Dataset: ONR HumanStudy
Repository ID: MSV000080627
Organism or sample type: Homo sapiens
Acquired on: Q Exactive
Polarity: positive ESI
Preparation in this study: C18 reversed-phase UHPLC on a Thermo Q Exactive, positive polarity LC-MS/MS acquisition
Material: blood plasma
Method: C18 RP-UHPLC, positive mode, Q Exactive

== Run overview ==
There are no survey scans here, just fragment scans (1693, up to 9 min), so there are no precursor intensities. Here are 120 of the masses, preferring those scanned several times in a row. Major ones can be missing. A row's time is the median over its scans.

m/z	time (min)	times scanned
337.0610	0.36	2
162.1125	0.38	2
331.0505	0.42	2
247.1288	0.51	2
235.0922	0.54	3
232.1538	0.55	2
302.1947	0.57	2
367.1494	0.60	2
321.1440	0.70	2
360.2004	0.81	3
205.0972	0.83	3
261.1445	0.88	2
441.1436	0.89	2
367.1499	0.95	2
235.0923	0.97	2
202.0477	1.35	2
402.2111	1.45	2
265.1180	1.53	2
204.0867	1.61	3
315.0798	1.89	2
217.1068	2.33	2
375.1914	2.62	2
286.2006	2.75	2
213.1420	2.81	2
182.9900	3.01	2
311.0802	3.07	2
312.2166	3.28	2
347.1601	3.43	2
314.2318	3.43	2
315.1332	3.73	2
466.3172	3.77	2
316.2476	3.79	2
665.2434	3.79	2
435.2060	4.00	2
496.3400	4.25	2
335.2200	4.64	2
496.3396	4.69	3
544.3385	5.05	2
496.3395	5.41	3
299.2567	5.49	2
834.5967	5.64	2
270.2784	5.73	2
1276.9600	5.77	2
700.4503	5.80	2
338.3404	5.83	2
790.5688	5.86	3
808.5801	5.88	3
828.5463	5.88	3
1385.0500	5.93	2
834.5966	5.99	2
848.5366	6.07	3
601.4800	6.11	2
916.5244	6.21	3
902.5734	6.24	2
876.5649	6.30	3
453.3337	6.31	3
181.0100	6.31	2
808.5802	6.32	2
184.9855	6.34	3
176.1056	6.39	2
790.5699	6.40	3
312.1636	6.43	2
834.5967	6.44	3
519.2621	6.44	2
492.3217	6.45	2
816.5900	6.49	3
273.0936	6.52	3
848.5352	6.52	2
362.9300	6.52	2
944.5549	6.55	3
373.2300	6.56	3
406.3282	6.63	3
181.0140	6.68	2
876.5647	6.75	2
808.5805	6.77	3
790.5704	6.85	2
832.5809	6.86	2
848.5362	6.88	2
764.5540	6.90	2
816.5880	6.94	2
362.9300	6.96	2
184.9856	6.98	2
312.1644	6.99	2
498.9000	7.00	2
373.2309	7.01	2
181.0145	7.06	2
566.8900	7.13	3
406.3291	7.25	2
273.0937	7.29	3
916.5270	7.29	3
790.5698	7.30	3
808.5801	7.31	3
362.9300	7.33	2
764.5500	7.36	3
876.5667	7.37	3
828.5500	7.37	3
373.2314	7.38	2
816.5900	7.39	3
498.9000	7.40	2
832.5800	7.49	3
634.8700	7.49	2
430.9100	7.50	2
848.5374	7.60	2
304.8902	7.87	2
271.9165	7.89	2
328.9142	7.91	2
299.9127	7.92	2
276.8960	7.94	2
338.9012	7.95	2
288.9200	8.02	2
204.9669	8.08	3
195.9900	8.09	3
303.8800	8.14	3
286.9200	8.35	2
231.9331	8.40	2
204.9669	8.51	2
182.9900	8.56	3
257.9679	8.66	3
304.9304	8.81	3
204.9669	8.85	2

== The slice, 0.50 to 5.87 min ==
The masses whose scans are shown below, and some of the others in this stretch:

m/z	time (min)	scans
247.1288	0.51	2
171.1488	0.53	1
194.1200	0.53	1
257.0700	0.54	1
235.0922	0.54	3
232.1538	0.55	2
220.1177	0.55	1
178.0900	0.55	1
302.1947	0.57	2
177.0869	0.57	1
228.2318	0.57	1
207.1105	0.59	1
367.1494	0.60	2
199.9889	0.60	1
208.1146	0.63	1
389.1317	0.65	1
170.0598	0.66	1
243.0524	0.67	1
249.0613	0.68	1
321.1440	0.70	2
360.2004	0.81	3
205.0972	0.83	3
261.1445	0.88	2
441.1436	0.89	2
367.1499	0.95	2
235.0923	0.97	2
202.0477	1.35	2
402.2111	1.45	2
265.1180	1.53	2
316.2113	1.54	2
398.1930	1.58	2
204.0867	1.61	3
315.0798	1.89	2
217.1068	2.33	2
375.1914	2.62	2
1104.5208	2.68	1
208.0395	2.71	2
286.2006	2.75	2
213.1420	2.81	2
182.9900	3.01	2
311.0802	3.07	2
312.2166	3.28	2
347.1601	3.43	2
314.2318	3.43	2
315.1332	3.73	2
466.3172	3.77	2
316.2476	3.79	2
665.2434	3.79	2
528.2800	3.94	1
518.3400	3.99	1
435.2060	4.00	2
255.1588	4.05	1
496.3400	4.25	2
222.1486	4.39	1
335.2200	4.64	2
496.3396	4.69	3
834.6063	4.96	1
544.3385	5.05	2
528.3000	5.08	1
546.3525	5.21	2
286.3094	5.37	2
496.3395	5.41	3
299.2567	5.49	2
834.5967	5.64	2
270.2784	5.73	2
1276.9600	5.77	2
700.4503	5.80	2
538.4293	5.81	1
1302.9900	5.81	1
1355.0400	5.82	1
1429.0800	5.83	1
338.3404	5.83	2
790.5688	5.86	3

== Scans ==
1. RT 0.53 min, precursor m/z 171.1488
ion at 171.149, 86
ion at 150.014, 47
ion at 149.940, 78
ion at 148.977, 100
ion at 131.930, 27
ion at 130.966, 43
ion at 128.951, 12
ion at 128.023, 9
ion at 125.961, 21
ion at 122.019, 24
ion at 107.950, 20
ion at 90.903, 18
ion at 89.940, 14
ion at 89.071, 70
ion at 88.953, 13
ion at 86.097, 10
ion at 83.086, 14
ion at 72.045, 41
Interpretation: Assigned ions: 89.071 C3H9N2O+, 83.086 C6H11+, 72.045 C3H6NO+. Tentative composition C9H19N2O+. Some main peaks are unassigned, so the spectrum may be mixed.

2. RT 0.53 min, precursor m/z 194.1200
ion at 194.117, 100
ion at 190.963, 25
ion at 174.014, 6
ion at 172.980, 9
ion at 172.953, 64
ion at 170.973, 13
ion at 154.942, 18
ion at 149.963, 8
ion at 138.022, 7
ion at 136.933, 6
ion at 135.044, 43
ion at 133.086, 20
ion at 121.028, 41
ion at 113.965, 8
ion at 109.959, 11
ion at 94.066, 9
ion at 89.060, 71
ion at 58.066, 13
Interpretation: Ion C11H16NO2+, likely [M+H]+ of C11H15NO2; structure open. Estimated probability 0.86.

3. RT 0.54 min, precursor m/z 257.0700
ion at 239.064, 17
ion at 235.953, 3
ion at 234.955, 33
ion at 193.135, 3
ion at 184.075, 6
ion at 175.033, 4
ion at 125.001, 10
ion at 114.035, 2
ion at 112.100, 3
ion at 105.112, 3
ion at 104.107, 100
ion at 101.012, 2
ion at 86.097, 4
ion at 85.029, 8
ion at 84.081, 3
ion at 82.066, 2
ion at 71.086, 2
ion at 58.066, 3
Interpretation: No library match. Formula: undetermined. By mass alone: 85.029 C4H5O2+.

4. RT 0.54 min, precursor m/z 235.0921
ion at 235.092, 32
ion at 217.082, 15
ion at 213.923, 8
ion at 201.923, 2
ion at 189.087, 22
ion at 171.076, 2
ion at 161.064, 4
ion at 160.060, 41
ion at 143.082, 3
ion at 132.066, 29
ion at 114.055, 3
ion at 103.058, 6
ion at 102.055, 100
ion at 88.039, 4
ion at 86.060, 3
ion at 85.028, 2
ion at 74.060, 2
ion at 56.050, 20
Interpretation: Fragments: 189.087 C7H13N2O4+, 160.060 C6H10NO4+, 132.066 C5H10NO3+, 102.055 C4H8NO2+. Likely Ethylenediaminetriacetic acid, O=C(O)CNCCN(CC(=O)O)CC(=O)O (C8H14N2O6, [M+H]+). Estimated probability 0.71. Class: Carboxylic acids and derivatives.
Candidates for C8H14N2O6 [M+H]+, with the chance of each:
  Ethylenediaminetriacetic acid, O=C(O)CNCCN(CC(=O)O)CC(=O)O (0.71)
  not listed (0.29)

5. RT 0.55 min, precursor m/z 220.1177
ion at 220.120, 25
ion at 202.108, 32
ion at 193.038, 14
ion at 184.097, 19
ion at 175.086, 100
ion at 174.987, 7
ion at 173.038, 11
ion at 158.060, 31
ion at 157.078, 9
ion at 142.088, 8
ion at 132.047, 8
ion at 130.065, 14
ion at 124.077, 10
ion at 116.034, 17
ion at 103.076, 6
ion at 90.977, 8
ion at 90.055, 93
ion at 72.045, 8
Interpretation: Composition C9H18NO5+; not identified further. A better scan would help confirm this. Estimated probability 0.97.

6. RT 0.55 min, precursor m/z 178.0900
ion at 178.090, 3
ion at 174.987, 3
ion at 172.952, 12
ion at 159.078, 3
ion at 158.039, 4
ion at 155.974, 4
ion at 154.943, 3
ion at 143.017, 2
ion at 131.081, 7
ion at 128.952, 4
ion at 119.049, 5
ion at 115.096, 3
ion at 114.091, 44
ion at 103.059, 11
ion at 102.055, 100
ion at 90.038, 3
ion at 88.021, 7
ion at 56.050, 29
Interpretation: Assigned ions: 114.091 C6H12NO+, 102.055 C4H8NO2+, 88.021 C3H6NS+, 56.050 C3H6N+. Tentative composition C7H16NO2S+. Estimated probability 0.69.
Candidates, with the chance of each:
  Methionine ethyl ester, CCOC(=O)C(N)CCSC as [M+H]+ (0.15)
  [(3S)-3-amino-3-carboxypropyl]-ethyl-methylsulfanium, CC[S+](C)CCC(N)C(=O)O as [M+H]+ (0.06)
  not listed (0.79)

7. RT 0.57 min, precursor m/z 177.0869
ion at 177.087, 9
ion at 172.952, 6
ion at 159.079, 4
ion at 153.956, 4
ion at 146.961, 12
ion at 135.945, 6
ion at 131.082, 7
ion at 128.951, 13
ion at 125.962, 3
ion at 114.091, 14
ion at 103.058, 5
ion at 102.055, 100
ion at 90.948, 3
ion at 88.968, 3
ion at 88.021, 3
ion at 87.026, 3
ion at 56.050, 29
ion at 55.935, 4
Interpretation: Tentatively Ethylenediaminediacetic acid, O=C(O)CNCCNCC(=O)O (C6H12N2O4, [M+H]+). Estimated probability 0.57. Class: Carboxylic acids and derivatives. A better scan would help confirm this.
Candidates for C6H12N2O4 [M+H]+, with the chance of each:
  Ethylenediaminediacetic acid, O=C(O)CNCCNCC(=O)O (0.57)
  2-amino-4-(2-aminoacetyl)oxybutanoic acid, NCC(=O)OCCC(N)C(=O)O (0.05)
  not listed (0.38)

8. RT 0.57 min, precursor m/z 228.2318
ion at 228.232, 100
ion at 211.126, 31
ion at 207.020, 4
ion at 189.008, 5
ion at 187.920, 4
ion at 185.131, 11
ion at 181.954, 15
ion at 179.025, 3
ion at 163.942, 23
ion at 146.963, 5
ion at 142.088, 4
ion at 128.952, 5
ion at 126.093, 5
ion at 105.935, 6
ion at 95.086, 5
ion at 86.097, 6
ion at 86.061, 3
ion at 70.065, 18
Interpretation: Fragments: 95.086 C7H11+, 86.097 C5H12N+, 70.065 C4H8N+. Tentative composition C14H30NO+.

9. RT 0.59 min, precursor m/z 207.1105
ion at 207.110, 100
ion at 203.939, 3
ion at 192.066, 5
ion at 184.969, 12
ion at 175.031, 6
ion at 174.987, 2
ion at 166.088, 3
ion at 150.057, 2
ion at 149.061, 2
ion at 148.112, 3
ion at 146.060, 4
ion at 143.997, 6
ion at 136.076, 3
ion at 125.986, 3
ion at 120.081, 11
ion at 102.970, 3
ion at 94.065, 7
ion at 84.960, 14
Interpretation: Tentative composition C9H16N2NaO2+. This ion alone may not settle the call.

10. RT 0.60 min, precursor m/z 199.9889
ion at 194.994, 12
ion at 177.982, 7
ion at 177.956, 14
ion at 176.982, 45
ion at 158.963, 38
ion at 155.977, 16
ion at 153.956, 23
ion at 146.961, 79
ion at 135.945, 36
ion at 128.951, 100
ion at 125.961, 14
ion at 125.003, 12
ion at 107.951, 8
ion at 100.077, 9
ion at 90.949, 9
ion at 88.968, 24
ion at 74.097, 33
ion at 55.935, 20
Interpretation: Reads as inorganic or metal-containing ion. Estimated probability 0.80.

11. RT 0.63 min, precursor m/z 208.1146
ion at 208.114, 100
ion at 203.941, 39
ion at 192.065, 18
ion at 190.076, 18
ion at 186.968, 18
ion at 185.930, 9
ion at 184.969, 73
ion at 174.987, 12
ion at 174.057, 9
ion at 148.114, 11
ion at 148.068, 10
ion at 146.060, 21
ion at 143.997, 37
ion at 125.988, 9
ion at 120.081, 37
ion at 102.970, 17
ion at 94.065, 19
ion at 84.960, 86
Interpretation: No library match. Formula: undetermined. By mass alone: 120.081 C8H10N+, 94.065 C6H8N+. Commonly read as 120.081 (phenylalanine immonium), though other structures fit.

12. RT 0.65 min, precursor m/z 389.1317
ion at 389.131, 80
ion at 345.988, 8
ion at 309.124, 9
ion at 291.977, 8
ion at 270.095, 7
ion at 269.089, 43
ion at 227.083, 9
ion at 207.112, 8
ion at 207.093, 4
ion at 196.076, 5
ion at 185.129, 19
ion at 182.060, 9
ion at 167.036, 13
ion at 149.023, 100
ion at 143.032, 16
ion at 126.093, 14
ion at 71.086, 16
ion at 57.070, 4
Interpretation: Tentative composition C17H22N2NaO7+. Estimated probability 0.59.
Candidates for C17H22N2O7 [M+Na]+, with the chance of each:
  O=CC(NC(Cc1c[nH]c2ccccc12)C(=O)O)C(O)C(O)C(O)CO (in silico) (0.18)
  not listed (0.82)

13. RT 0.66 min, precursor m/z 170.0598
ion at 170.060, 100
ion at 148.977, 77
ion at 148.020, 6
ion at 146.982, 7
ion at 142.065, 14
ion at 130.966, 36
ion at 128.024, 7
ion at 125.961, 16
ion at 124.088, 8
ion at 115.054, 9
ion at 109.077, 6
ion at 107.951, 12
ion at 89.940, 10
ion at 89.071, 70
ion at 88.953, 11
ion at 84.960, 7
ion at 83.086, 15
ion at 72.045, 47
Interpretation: Tentative composition C11H8NO+. This ion alone may not settle the call. Some main peaks are unassigned, so the spectrum may be mixed.

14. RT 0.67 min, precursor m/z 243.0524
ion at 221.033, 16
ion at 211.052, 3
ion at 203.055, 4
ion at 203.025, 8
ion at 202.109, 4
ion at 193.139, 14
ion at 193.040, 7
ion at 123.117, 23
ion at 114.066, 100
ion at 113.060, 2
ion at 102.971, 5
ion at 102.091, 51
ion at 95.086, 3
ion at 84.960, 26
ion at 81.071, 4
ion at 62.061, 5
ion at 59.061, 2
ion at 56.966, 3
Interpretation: Composition C11H12KN2O2+; not identified further. This ion alone may not settle the call.

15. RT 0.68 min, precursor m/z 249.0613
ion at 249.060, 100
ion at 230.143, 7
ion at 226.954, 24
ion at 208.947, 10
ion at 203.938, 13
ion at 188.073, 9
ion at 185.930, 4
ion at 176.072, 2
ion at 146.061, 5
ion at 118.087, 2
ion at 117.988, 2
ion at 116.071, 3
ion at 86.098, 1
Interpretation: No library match. Formula: undetermined.

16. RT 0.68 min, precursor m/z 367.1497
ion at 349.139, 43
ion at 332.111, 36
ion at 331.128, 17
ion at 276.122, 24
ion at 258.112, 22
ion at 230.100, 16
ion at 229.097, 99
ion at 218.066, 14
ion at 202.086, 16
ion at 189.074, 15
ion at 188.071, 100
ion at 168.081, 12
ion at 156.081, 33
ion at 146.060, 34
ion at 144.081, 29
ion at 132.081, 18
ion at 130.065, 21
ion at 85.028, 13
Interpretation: Fragments: 332.111 C17H18NO6+, 229.097 C13H13N2O2+, 188.071 C11H10NO2+, 146.060 C9H8NO+. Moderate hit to 1-beta-D-Glucopyranosyl-L-tryptophan, NC(Cc1cn(C2OC(CO)C(O)C(O)C2O)c2ccccc12)C(=O)O; C17H22N2O7 as [M+H]+. The formula is firmer than the structure.

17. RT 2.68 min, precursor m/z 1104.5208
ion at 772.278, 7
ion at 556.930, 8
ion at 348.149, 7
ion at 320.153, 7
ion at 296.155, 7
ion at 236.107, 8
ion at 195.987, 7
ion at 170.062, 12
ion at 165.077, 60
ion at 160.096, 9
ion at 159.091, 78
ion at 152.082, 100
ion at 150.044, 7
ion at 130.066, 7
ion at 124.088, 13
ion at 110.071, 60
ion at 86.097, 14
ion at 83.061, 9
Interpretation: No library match. Formula: undetermined. By mass alone: 159.091 C10H11N2+, 86.097 C5H12N+, 83.061 C4H7N2+. Commonly read as 159.091 (tryptophan immonium), though other structures fit.

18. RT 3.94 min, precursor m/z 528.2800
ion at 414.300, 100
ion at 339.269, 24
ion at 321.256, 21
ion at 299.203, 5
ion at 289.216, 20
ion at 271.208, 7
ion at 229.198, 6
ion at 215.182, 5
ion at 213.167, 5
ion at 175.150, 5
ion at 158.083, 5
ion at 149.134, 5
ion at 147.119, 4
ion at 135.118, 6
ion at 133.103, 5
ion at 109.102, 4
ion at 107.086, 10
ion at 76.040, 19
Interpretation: Tentative composition C24H43NNaO10+. This ion alone may not settle the call. Estimated probability 0.55.

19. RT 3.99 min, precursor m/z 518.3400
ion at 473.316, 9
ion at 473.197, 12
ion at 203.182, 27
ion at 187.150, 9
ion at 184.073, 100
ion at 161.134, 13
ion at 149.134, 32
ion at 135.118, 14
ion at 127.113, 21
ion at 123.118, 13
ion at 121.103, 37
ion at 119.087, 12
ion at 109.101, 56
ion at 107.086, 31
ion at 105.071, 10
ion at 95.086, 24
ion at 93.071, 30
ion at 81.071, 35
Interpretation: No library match. Formula: undetermined. By mass alone: 109.101 C8H13+, 107.086 C8H11+, 95.086 C7H11+, 93.071 C7H9+, 81.071 C6H9+.

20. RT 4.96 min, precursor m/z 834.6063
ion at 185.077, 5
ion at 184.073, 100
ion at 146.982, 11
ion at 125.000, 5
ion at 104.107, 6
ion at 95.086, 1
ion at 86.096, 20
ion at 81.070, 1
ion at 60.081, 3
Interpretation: A weak lead: PC 40:6, C48H84NO8P, [M+H]+. A better scan would help confirm this. Estimated probability 0.68.

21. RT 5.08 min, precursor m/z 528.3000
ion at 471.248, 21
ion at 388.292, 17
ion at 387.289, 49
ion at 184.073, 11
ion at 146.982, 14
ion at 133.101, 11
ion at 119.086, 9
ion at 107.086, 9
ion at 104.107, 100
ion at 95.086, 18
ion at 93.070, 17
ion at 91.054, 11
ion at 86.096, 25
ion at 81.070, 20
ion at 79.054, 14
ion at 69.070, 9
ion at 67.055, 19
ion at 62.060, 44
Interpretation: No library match. Formula: undetermined. By mass alone: 104.107 C5H14NO+, 86.096 C5H12N+, 81.070 C6H9+, 67.055 C5H7+, 62.060 C2H8NO+. Commonly read as 104.107 (choline), though other structures fit.

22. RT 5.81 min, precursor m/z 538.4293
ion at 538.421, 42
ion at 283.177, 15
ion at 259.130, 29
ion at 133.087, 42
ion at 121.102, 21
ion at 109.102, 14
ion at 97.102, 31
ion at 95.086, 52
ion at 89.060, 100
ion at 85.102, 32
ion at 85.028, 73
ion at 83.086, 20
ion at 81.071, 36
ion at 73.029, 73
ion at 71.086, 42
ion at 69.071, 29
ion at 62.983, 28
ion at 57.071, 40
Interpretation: Ion C28H60NO8+, likely [M+NH4]+ of C28H56O8; structure open. A better scan would help confirm this. Estimated probability 0.77.
Candidates for C28H56O8 [M+NH4]+, with the chance of each:
  CCCCCCCCCCCCCCCC(=O)OCCOCCOCCOCCOCCOCCO (0.11)
  not listed (0.89)

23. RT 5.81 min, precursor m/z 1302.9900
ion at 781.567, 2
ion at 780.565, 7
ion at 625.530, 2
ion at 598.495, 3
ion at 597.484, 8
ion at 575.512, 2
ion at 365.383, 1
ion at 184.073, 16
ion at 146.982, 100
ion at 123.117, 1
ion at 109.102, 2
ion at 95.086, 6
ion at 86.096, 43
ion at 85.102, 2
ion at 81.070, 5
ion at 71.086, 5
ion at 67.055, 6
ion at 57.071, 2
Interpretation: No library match. Formula: undetermined. By mass alone: 95.086 C7H11+, 86.096 C5H12N+, 67.055 C5H7+.

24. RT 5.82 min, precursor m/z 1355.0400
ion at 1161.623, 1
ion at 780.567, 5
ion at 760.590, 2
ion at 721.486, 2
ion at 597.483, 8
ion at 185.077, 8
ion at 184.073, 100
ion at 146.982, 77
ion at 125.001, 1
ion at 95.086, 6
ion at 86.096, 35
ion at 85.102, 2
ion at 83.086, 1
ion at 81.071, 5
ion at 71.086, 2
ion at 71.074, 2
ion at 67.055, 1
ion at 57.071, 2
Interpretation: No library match. Formula: undetermined. By mass alone: 95.086 C7H11+, 86.096 C5H12N+.

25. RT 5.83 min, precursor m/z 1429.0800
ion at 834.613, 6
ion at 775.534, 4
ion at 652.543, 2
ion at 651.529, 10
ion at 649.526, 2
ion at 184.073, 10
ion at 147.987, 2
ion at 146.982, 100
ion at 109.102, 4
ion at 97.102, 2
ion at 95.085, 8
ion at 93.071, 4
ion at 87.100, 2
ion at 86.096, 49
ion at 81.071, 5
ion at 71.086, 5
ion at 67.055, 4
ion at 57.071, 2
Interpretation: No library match. Formula: undetermined. By mass alone: 95.085 C7H11+, 86.096 C5H12N+, 71.086 C5H11+.

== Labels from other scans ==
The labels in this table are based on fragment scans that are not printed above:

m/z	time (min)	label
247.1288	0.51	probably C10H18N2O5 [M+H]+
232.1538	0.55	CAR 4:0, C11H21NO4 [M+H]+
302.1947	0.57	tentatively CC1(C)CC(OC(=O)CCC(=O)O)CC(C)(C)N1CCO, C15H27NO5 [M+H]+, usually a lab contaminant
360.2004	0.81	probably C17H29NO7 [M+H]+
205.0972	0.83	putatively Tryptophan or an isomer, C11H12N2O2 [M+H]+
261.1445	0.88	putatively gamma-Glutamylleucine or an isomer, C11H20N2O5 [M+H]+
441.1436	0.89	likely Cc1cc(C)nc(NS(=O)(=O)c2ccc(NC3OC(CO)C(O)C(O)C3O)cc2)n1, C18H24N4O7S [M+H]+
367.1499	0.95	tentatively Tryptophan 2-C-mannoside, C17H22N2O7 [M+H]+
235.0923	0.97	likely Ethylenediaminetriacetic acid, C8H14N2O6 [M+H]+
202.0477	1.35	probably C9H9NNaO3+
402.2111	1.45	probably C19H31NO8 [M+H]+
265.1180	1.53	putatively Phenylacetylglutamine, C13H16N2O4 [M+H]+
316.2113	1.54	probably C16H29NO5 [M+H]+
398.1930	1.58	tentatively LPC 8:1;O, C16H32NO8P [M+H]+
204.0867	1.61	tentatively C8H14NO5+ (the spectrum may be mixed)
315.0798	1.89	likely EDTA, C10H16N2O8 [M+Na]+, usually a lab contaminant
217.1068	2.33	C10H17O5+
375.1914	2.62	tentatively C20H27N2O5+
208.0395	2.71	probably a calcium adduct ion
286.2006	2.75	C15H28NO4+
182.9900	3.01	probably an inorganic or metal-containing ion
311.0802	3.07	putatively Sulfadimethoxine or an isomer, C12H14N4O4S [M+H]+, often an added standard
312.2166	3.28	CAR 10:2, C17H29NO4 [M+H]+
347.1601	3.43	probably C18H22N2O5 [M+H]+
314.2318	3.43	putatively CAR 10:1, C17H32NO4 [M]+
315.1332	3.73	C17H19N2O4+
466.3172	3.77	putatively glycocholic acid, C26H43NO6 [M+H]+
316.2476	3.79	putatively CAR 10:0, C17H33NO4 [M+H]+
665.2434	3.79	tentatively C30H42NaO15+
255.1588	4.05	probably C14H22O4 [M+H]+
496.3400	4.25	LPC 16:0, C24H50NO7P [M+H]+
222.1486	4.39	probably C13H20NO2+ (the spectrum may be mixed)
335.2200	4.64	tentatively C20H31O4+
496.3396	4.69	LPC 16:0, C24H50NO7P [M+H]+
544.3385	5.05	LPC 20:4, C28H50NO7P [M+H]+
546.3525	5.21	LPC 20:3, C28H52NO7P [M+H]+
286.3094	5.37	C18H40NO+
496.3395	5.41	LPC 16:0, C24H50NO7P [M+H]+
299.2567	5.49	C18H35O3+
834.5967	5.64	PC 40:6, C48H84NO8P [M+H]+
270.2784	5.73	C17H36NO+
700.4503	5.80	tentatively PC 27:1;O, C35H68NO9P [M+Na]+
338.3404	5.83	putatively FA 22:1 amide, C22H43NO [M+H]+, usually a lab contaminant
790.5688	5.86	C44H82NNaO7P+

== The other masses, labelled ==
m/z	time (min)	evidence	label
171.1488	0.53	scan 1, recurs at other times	tentatively C9H19N2O+ (the spectrum may be mixed) (perhaps background, or a peak's tail)
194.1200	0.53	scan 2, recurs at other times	probably C11H15NO2 [M+H]+ (perhaps background, or a peak's tail)
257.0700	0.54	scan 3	no label
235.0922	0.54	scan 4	likely Ethylenediaminetriacetic acid, C8H14N2O6 [M+H]+
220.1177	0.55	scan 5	probably C9H18NO5+
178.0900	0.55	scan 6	tentatively C7H16NO2S+
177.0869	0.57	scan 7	tentatively Ethylenediaminediacetic acid, C6H12N2O4 [M+H]+
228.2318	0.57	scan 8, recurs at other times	tentatively C14H30NO+ (perhaps background, or a peak's tail)
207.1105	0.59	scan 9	tentatively C9H16N2NaO2+
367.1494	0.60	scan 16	tentatively 1-beta-D-Glucopyranosyl-L-tryptophan or an isomer, C17H22N2O7 [M+H]+
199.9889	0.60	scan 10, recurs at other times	probably an inorganic or metal-containing ion (perhaps background, or a peak's tail)
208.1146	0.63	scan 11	no label
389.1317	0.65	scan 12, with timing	probably [M+Na]+ of the molecule that gives 367.1494 (tentatively 1-beta-D-Glucopyranosyl-L-tryptophan or an isomer)
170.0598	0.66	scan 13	tentatively C11H8NO+ (the spectrum may be mixed)
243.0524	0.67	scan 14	probably C11H12KN2O2+
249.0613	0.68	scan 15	no label
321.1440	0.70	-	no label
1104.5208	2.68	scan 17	no label
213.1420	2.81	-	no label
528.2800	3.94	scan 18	tentatively C24H43NNaO10+
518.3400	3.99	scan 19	no label
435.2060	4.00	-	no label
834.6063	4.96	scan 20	tentatively PC 40:6, C48H84NO8P [M+H]+
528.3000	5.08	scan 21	no label
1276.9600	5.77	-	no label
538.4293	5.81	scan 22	probably C28H56O8 [M+NH4]+
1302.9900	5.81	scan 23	no label
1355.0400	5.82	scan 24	no label
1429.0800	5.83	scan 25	no label

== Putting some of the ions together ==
- At 0.60 min, 2 masses probably come from one molecule, tentatively 1-beta-D-Glucopyranosyl-L-tryptophan or an isomer (C17H22N2O7): 367.1494 [M+H]+ and 389.1317 [M+Na]+.